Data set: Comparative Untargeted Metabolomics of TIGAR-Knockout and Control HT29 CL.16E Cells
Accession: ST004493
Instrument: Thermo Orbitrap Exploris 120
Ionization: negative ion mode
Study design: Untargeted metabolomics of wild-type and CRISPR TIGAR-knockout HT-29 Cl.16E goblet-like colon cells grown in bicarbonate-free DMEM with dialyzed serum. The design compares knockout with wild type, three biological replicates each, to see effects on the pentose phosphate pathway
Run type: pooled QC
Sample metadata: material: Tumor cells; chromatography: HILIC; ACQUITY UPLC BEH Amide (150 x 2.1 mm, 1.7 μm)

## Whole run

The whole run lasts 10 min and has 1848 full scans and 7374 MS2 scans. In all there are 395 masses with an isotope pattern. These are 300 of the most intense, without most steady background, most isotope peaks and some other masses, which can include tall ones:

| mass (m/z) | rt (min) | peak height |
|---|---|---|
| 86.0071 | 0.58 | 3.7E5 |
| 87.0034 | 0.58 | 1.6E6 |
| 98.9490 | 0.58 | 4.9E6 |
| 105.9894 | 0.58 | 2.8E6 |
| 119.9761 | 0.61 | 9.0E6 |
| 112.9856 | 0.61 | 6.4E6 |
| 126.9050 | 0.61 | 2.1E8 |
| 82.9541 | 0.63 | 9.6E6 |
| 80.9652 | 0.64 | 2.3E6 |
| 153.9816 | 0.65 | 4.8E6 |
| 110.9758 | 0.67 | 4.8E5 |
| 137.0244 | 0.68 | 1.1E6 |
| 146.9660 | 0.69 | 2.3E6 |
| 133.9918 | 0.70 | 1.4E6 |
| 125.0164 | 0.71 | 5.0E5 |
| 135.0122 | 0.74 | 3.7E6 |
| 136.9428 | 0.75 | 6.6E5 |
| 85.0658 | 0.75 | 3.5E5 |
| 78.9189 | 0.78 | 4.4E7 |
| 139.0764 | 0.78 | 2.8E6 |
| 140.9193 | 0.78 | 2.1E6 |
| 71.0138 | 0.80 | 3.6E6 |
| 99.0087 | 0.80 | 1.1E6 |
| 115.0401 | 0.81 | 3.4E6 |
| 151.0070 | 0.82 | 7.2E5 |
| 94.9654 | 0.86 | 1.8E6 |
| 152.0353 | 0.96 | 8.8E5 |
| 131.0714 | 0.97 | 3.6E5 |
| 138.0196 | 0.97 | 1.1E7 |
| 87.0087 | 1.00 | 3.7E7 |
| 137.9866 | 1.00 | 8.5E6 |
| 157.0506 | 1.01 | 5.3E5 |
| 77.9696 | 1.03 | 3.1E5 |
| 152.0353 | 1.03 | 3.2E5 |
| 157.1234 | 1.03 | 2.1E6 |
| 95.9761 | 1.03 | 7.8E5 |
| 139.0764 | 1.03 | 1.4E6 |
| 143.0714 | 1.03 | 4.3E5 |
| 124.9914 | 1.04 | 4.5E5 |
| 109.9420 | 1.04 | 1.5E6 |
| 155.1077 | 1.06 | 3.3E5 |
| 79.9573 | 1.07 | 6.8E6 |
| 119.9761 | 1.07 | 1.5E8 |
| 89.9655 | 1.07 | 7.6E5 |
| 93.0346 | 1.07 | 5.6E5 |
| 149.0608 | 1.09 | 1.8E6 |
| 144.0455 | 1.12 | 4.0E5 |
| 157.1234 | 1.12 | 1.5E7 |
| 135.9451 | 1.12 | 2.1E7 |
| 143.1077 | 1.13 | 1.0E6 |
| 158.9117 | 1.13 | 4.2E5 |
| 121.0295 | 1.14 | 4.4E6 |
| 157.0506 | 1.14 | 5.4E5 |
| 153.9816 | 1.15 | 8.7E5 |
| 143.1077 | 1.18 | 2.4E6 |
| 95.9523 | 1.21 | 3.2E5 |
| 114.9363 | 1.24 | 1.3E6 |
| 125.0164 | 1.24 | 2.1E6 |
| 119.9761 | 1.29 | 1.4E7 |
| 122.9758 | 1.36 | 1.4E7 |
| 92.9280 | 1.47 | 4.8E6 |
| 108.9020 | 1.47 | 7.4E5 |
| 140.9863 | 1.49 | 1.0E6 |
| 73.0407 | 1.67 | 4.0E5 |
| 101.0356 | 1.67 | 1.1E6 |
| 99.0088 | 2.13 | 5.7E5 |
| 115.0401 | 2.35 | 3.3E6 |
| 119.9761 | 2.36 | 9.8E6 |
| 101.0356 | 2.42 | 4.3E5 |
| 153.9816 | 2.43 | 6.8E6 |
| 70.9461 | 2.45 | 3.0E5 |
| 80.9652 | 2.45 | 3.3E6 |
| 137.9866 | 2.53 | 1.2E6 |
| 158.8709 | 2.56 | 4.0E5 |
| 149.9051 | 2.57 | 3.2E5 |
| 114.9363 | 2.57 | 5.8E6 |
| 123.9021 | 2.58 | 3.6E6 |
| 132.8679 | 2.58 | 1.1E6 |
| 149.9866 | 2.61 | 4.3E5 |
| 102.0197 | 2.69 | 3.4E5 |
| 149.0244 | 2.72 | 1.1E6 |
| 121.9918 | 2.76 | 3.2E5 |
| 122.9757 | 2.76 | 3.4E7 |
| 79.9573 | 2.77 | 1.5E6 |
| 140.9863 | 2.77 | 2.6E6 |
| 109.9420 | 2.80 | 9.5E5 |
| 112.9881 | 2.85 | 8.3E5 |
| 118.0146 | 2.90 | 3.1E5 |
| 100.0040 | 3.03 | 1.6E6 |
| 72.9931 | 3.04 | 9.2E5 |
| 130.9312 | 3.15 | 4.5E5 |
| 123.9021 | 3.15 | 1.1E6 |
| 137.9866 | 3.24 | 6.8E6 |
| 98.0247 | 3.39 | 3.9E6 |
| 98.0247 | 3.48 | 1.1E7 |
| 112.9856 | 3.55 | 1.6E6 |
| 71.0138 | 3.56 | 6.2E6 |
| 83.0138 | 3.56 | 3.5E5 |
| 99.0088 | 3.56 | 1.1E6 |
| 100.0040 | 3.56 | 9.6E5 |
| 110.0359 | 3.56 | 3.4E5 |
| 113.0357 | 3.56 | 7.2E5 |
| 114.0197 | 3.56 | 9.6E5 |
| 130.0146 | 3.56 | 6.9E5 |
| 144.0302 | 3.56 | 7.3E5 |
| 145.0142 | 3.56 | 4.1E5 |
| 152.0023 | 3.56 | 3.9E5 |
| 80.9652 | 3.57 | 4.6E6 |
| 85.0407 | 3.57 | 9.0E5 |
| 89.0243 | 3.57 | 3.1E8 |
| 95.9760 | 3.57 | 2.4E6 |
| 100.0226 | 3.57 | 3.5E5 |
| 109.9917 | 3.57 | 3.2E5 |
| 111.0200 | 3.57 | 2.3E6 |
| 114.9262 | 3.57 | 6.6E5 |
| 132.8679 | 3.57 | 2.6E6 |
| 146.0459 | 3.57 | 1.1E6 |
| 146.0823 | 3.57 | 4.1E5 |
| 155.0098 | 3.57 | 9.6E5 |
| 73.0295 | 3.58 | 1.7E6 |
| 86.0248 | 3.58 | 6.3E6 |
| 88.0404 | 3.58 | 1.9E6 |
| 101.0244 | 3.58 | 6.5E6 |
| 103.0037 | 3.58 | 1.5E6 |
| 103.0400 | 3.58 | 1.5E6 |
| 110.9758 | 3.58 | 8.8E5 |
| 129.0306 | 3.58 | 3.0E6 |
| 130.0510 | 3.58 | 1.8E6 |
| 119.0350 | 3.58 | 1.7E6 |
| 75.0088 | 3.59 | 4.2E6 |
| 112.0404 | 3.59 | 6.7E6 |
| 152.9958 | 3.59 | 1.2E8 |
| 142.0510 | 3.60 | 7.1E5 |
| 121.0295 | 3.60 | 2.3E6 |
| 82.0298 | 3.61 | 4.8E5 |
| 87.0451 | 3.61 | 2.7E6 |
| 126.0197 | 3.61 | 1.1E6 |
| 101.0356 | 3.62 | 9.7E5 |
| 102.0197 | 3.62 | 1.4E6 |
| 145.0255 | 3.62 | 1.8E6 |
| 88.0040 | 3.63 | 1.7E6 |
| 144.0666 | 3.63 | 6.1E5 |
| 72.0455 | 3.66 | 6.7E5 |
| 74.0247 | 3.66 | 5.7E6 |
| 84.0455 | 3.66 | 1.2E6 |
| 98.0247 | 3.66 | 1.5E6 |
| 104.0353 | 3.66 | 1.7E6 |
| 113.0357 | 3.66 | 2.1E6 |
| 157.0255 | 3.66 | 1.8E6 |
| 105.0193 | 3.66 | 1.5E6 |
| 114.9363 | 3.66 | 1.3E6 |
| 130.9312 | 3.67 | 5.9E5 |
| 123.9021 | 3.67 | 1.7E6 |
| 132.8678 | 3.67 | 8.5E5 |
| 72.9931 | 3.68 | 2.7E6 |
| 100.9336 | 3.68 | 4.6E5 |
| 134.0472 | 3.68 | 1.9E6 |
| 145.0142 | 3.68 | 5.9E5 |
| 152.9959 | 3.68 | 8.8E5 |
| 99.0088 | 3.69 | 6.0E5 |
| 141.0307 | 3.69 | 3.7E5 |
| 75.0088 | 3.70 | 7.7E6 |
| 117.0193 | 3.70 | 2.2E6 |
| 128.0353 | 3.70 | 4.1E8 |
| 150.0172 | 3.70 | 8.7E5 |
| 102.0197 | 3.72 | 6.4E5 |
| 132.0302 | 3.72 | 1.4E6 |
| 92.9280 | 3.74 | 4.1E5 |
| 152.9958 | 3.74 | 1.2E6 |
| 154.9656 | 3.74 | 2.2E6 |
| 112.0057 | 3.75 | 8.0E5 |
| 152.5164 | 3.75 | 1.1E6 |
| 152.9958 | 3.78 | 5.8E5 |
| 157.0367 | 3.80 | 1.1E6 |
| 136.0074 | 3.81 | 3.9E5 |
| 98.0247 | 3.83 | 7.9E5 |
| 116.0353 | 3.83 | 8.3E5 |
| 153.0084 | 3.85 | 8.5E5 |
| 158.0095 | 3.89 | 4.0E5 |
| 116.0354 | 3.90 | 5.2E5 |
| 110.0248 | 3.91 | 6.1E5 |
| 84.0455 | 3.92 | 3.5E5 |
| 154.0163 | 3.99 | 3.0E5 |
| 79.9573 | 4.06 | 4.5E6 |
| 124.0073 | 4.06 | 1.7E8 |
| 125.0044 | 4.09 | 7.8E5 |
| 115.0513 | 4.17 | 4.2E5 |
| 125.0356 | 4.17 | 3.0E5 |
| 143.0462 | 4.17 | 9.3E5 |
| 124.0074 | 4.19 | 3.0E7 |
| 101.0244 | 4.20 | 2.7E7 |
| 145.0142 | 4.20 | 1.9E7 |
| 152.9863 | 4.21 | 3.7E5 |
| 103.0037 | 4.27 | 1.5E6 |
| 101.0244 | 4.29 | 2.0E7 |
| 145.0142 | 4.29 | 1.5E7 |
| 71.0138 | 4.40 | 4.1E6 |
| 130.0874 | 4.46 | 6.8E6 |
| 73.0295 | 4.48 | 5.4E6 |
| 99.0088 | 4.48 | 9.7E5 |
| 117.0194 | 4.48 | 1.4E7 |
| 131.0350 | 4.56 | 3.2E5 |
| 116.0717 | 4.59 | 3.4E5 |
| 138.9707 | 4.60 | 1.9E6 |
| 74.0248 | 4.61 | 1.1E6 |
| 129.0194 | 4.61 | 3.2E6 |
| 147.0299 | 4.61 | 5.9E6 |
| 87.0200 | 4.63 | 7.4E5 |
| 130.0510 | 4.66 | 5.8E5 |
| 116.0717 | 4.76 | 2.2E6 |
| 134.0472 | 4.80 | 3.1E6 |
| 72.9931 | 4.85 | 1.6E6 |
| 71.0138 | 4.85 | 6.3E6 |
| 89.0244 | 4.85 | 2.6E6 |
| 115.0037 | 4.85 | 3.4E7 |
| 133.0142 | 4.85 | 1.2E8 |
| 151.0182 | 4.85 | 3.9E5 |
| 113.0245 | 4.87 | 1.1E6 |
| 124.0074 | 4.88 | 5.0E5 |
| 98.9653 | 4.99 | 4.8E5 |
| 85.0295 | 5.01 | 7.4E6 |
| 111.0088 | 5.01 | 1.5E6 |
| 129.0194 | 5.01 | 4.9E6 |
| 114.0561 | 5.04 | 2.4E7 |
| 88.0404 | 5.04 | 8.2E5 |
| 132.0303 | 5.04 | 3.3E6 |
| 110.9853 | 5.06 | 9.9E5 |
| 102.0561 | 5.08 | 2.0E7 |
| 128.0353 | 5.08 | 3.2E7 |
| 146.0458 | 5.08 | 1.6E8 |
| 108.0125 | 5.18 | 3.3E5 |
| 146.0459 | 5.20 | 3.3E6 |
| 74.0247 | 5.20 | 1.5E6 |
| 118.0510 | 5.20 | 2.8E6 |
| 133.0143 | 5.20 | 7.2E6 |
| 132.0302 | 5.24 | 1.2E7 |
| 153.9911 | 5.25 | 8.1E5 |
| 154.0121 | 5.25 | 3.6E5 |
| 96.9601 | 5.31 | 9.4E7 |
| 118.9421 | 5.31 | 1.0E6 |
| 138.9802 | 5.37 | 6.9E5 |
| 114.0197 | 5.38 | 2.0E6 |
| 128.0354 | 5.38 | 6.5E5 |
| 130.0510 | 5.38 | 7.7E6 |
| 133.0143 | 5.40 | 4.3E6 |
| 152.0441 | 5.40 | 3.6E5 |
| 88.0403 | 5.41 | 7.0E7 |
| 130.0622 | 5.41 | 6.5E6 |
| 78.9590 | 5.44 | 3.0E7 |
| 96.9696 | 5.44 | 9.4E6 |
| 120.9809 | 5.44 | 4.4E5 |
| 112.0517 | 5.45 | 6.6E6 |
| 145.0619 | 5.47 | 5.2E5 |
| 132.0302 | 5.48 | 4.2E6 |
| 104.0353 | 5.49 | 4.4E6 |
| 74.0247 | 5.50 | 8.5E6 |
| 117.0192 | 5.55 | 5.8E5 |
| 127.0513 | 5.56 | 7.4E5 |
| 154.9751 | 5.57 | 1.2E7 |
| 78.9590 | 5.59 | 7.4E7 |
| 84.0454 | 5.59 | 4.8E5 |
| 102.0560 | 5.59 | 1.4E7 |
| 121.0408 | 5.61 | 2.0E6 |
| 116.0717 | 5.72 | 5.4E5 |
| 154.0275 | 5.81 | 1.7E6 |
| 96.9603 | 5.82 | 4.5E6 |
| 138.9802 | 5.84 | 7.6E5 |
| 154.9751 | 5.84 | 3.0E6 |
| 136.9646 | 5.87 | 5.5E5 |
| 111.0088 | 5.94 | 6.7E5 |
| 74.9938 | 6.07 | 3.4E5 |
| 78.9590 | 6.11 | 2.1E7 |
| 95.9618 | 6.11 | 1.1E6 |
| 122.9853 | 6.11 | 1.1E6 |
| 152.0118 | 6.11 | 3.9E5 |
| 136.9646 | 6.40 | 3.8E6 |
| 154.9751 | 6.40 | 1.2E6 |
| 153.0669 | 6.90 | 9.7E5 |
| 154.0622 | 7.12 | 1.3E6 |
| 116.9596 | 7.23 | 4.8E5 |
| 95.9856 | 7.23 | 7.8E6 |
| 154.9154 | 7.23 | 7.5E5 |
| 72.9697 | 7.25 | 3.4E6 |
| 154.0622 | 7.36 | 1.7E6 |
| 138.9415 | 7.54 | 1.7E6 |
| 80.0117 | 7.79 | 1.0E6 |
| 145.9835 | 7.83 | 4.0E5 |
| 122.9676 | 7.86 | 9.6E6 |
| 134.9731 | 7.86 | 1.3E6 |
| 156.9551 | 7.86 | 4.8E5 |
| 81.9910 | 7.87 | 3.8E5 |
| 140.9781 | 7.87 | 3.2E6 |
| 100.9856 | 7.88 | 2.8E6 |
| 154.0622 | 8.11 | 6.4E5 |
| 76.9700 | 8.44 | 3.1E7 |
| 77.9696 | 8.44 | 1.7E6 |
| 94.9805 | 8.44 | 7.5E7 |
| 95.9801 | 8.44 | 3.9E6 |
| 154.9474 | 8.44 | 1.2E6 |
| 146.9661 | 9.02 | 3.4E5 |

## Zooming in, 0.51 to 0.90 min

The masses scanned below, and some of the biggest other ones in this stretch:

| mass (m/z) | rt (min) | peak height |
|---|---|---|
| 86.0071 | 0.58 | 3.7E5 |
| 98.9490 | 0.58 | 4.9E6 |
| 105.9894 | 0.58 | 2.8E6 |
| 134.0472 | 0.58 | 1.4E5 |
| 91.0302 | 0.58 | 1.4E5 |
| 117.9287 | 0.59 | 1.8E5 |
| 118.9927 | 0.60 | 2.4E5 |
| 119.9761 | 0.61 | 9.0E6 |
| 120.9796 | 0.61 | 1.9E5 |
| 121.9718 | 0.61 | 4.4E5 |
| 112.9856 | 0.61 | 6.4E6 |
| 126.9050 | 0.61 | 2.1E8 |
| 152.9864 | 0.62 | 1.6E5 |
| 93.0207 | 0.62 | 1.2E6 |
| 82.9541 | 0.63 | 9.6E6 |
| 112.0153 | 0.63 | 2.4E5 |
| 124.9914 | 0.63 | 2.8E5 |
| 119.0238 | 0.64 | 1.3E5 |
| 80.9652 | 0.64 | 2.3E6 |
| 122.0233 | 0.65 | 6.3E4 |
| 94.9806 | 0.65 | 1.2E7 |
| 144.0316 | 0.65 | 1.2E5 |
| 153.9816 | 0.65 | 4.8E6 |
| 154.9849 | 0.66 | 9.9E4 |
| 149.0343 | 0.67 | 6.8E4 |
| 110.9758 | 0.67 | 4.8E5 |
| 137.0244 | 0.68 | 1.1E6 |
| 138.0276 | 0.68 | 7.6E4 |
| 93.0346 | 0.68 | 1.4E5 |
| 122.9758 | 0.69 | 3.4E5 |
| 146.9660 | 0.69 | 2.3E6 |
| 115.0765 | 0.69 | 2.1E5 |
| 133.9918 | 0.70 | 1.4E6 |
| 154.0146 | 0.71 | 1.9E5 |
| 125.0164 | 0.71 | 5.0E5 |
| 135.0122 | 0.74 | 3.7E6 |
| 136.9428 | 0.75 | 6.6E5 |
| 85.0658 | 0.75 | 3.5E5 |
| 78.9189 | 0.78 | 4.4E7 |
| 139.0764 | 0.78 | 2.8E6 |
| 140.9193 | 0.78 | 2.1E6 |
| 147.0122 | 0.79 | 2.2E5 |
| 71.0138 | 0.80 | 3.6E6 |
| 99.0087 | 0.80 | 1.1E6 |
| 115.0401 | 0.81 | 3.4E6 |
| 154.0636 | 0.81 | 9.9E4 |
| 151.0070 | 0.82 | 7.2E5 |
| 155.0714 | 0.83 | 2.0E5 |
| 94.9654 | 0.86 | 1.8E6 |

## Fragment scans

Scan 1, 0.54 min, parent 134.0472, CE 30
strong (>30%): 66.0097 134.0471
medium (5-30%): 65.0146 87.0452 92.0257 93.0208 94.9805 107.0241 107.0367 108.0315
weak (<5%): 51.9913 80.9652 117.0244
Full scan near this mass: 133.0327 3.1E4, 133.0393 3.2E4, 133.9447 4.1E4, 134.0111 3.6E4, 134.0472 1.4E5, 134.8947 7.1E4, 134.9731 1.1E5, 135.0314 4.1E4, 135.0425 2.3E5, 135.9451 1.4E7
Ion formula C5H4N5-; adduct and structure open.
Fragment ions: 134.0471 = C5H4N5- precursor; 107.0367 = C4H3N4- loss of HCN; 92.0257 = C4H2N3- loss of CH2N2; 65.0146 = C3HN2- loss of C2H3N3

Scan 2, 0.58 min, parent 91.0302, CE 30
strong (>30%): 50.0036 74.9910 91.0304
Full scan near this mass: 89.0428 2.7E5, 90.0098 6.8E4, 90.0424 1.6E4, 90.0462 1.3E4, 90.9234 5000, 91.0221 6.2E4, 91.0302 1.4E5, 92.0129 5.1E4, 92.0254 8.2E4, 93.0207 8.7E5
Ion formula probably C5H3N2-.
Fragment ions: 91.0304 = C5H3N2- precursor; 50.0036 = C3N- loss of C2H3N

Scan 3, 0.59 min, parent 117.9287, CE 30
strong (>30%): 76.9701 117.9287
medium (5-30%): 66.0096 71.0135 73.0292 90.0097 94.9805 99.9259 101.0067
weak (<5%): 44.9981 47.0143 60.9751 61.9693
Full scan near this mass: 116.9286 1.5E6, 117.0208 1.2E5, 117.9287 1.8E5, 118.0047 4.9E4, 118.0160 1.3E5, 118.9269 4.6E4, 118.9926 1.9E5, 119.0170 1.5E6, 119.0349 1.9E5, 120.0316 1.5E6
Reads as inorganic or metal-containing ion. The spectrum may be mixed.

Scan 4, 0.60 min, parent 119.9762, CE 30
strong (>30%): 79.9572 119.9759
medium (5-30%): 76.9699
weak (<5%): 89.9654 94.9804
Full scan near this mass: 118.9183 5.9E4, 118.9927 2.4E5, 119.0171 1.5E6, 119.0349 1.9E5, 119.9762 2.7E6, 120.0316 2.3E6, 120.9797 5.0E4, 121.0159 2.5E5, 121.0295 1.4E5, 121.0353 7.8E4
C2H2NO3S-; most likely C2H3NO3S as [M-H]-. No structure assigned.
Possible structures for C2H3NO3S [M-H]- (probability): cyanomethanesulfonic acid, N#CCS(=O)(=O)O (0.27); 1H-azirine-2-sulfonic acid, O=S(=O)(O)C1=CN1 (0.03); none of these (0.70)
Fragment ions: 119.9759 = C2H2NO3S- precursor; 89.9654 = CNO2S- loss of CH2O; 76.9699 = CHO2S- loss of HNCO

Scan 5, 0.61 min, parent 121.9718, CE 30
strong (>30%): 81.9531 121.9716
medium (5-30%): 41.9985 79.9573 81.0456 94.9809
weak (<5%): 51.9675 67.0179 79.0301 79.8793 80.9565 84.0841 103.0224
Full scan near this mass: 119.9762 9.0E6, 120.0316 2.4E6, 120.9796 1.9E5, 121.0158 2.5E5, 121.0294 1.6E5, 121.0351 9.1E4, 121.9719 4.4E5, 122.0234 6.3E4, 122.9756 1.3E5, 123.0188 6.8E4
No confident formula. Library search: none.

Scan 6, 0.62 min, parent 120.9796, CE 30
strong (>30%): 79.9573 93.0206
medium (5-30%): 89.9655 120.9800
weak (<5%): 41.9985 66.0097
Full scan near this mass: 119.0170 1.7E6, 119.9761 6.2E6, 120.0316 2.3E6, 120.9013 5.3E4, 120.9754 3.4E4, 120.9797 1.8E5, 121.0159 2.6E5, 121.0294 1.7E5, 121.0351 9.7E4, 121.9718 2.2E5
C2H2NO3S-; most likely C2H3NO3S as [M-H]-. No structure assigned. The selected precursor is its M+1 isotope peak. The spectrum may be mixed.

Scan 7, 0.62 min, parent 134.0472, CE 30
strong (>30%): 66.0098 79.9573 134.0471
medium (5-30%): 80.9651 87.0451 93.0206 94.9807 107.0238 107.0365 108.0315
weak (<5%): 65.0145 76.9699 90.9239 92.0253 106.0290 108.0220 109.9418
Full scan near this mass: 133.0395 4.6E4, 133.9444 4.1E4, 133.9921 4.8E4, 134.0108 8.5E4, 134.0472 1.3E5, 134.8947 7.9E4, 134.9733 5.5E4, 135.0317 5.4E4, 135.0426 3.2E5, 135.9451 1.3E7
C5H4N5-; most likely C5H5N5 as [M-H]-. No structure assigned. The spectrum may be mixed.
Fragment ions: 134.0471 = C5H4N5- precursor; 107.0365 = C4H3N4- loss of HCN; 92.0253 = C4H2N3- loss of CH2N2; 65.0145 = C3HN2- loss of C2H3N3

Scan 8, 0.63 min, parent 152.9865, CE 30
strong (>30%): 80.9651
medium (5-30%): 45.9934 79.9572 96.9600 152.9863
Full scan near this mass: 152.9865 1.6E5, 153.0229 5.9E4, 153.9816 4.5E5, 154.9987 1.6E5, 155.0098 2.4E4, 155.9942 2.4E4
C3H5O5S-; most likely C3H6O5S as [M-H]-. No structure assigned. Class: Organic sulfonic acids and derivatives.
Possible structures for C3H6O5S [M-H]- (probability): 3-Sulfopropanoic acid, O=C(O)CCS(=O)(=O)O (0.34); 3-hydroxy-2-oxopropane-1-sulfonic acid, O=C(CO)CS(=O)(=O)O (0.05); none of these (0.61)
Fragment ions: 152.9863 = C3H5O5S- precursor; 96.9600 = HO4S- loss of C3H4O; 80.9651 = HO3S- loss of C3H4O2

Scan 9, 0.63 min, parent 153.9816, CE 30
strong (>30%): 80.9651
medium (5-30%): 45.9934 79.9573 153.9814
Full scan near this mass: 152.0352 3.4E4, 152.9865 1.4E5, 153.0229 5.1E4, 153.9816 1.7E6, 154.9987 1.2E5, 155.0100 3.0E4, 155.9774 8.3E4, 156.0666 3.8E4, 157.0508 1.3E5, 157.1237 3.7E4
C2H4NO5S-; most likely C2H5NO5S as [M-H]-. No structure assigned. Class: Organic sulfonic acids and derivatives.
Possible structures for C2H5NO5S [M-H]- (probability): 2-nitroethanesulfonic acid, O=[N+]([O-])CCS(=O)(=O)O (0.58); none of these (0.42)
Fragment ions: 153.9814 = C2H4NO5S- precursor; 80.9651 = HO3S- loss of C2H3NO2

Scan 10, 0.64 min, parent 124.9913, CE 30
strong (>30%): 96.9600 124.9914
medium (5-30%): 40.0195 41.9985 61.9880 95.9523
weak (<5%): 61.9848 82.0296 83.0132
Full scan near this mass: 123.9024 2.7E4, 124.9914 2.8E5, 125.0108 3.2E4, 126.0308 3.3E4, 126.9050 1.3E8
Ion formula C2H5O4S-; adduct and structure open.
Fragment ions: 124.9914 = C2H5O4S- precursor; 96.9600 = HO4S- loss of C2H4

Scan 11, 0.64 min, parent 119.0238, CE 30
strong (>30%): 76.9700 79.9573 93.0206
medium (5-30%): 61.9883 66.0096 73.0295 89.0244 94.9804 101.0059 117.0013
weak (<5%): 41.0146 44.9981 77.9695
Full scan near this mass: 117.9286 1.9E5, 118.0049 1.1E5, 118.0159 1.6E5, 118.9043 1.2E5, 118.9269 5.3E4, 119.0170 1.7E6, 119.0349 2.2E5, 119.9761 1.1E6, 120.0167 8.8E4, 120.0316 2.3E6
Fragments with one fitting formula: 89.0244 C3H5O3-, 73.0295 C3H5O2-. No confident formula. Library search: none. The spectrum may be mixed.

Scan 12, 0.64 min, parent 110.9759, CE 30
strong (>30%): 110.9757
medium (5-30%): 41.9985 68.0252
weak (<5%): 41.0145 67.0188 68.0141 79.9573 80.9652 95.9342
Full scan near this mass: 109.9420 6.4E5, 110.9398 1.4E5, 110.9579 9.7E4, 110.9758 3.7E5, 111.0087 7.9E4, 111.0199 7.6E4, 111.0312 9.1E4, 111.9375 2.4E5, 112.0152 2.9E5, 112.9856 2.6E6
Ion formula CH3O4S-; adduct and structure open. The spectrum may be mixed.

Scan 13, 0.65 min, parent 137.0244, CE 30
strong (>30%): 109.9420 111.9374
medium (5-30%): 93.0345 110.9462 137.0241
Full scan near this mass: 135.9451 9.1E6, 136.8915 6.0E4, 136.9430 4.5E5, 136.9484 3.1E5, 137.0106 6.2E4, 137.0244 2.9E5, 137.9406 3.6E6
C7H5O3-; most likely C7H6O3 as [M-H]-. No structure assigned. Much of the strong signal is not assigned to this ion. The spectrum may be mixed.

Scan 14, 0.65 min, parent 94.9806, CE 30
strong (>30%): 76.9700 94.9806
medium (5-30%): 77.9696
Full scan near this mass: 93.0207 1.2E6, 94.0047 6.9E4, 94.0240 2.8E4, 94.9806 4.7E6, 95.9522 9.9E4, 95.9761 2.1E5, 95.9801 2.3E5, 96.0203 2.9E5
Ion formula CH3O3S-; adduct and structure open. Possibly formed in the source.
Fragment ions: 94.9806 = CH3O3S- precursor; 76.9700 = CHO2S- loss of H2O

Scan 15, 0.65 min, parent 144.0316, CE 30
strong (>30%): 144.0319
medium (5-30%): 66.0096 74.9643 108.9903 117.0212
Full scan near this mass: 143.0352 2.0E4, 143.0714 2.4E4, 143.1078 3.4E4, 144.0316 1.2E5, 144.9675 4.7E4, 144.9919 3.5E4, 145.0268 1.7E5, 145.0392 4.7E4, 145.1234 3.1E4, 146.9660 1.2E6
Ion formula probably C6H2N5-.

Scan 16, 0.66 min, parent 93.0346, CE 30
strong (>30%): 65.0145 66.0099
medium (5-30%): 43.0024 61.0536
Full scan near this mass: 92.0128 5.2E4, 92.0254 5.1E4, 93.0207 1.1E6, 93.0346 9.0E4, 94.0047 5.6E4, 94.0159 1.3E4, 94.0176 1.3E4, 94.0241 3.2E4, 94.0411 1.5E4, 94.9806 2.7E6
Ion formula probably C6H5O-. Possibly formed in the source. The spectrum may be mixed.

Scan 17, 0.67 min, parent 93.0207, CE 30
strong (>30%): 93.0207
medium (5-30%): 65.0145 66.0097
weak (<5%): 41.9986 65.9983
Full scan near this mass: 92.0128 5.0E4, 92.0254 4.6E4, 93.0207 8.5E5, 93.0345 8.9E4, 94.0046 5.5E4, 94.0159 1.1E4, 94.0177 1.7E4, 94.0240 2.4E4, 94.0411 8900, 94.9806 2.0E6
C3HN4-; most likely C3H2N4 as [M-H]-. No structure assigned.

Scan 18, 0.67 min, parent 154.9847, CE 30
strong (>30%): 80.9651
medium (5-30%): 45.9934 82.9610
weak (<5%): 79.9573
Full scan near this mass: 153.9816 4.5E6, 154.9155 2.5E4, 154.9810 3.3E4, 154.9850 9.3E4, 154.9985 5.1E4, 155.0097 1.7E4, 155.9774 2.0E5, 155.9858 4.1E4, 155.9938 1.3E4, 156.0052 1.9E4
No confident formula. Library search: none. The spectrum may be mixed.

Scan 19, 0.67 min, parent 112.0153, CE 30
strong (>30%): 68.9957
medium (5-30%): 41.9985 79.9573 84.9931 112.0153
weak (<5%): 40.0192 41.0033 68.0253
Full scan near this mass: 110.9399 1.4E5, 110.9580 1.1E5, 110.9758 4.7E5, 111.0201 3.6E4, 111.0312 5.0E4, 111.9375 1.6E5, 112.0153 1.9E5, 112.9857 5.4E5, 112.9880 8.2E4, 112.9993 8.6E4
C3H2N3O2-; most likely C3H3N3O2 as [M-H]-. No structure assigned. The spectrum may be mixed.

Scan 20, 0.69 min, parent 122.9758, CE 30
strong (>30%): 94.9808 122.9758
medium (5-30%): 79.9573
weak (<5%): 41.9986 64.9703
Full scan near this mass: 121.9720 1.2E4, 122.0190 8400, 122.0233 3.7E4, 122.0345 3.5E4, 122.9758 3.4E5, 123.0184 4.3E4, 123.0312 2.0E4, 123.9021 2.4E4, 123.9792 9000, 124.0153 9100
Ion formula C2H3O4S-; adduct and structure open. Class: Organic sulfonic acids and derivatives.
Fragment ions: 122.9758 = C2H3O4S- precursor; 94.9808 = CH3O3S- loss of CO; 64.9703 = HO2S- loss of C2H2O2

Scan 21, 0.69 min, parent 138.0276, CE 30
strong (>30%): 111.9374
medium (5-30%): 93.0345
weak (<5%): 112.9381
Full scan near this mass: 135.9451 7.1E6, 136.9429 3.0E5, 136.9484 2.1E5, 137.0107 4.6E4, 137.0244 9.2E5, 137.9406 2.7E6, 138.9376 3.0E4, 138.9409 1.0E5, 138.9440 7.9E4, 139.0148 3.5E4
Ion formula probably C7H5O3-. The selected precursor is its M+1 isotope peak. The spectrum may be mixed.

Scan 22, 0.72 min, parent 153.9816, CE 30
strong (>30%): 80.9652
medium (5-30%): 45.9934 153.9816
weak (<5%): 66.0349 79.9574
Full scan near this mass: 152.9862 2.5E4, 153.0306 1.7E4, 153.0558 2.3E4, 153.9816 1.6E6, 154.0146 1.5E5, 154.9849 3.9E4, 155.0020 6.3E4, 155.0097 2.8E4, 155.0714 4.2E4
C2H4NO5S-; most likely C2H5NO5S as [M-H]-. No structure assigned. Class: Organic sulfonic acids and derivatives.
Possible structures for C2H5NO5S [M-H]- (probability): 2-nitroethanesulfonic acid, O=[N+]([O-])CCS(=O)(=O)O (0.58); none of these (0.42)
Fragment ions: 153.9816 = C2H4NO5S- precursor; 80.9652 = HO3S- loss of C2H3NO2

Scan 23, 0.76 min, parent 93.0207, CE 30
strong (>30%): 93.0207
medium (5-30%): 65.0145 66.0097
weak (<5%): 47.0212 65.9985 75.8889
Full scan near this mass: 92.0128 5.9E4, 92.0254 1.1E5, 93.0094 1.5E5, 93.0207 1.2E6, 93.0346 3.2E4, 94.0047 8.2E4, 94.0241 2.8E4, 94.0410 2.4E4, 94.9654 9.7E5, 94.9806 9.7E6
C3HN4-; most likely C3H2N4 as [M-H]-. No structure assigned.
Possible structures for C3H2N4 [M-H]- (probability): 2H-triazole-4-carbonitrile, N#Cc1cn[nH]n1 (0.12); 1H-1,2,4-triazole-5-carbonitrile, N#Cc1ncn[nH]1 (0.12); hydrazonomalononitrile, N#CC(C#N)=NN (0.03); none of these (0.73)

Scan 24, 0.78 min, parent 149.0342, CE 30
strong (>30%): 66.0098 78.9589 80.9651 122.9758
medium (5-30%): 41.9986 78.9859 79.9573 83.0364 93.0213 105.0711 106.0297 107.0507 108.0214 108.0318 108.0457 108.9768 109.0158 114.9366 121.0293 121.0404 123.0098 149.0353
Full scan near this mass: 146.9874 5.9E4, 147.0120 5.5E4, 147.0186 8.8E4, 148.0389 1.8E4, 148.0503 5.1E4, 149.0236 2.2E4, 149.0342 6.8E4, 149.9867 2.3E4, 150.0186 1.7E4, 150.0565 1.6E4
Fragments with one fitting formula: 121.0404 C6H5N2O-. No confident formula. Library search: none.

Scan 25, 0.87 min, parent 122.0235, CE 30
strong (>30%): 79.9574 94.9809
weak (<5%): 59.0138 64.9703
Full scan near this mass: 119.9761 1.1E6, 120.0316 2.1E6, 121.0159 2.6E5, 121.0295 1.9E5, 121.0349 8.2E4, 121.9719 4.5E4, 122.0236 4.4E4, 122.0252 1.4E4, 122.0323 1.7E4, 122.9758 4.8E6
Reads as inorganic or metal-containing ion. The spectrum may be mixed.

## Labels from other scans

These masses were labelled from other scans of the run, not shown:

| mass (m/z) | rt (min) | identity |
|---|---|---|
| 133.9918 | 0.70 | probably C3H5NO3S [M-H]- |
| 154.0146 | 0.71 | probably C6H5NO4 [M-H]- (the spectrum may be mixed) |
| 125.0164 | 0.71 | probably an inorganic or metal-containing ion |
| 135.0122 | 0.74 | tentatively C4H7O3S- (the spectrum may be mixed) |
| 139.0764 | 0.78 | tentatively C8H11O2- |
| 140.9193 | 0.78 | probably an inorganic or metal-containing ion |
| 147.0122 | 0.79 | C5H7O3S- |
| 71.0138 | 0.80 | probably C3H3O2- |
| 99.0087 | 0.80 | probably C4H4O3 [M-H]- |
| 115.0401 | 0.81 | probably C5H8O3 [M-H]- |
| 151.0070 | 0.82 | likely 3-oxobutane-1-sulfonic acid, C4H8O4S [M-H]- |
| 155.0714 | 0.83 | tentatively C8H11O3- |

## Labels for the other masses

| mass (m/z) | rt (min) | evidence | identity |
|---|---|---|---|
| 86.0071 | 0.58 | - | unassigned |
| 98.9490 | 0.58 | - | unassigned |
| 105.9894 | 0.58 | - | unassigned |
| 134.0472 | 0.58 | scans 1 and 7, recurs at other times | probably C5H5N5 [M-H]- (the spectrum may be mixed) (perhaps background, or a peak's tail) |
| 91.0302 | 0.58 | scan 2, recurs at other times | tentatively C5H3N2- (perhaps background, or a peak's tail) |
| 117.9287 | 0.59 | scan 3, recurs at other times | probably an inorganic or metal-containing ion (perhaps background, or a peak's tail) |
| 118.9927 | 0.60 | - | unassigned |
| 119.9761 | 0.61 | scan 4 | probably C2H3NO3S [M-H]- |
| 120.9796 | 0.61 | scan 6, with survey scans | probably an isotope peak of 119.9761 |
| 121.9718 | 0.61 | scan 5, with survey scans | probably an isotope peak of 119.9761 |
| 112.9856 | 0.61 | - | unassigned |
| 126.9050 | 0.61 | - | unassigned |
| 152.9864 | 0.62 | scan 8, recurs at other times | probably C3H6O5S [M-H]- (perhaps background, or a peak's tail) |
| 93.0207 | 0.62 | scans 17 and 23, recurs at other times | probably C3H2N4 [M-H]- (perhaps background, or a peak's tail) |
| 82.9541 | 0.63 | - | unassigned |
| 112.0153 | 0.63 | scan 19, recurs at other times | probably C3H3N3O2 [M-H]- (the spectrum may be mixed) (perhaps background, or a peak's tail) |
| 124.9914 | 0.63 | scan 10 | C2H5O4S- |
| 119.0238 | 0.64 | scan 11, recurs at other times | unassigned (perhaps background, or a peak's tail) |
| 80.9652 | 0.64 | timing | probably an in-source fragment of the molecule that gives 153.9816 (C2H5NO5S) |
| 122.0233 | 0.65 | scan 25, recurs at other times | probably an inorganic or metal-containing ion (perhaps background, or a peak's tail) |
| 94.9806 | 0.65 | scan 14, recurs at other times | probably CH3O3S- (perhaps background, or a peak's tail) |
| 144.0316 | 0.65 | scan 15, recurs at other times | tentatively C6H2N5- (perhaps background, or a peak's tail) |
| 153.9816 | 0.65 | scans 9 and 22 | probably C2H5NO5S [M-H]- |
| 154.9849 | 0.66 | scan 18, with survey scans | probably an isotope peak of 153.9816 |
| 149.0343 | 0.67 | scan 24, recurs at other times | unassigned (perhaps background, or a peak's tail) |
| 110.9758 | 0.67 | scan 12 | probably CH3O4S- (the spectrum may be mixed) |
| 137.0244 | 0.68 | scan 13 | probably C7H6O3 [M-H]- (the spectrum may be mixed) |
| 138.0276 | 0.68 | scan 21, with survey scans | probably an isotope peak of 137.0244 |
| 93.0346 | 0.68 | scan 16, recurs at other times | tentatively C6H5O- (the spectrum may be mixed) (perhaps background, or a peak's tail) |
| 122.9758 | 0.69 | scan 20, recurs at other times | C2H3O4S- (perhaps background, or a peak's tail) |
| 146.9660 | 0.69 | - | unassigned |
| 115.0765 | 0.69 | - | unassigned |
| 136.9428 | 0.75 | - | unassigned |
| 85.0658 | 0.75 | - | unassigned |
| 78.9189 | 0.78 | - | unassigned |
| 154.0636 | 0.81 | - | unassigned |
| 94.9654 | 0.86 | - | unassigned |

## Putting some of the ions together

- At 0.65 min, 2 masses probably come from one molecule, C2H5NO5S: 153.9816 [M-H]- and 80.9652 fragment.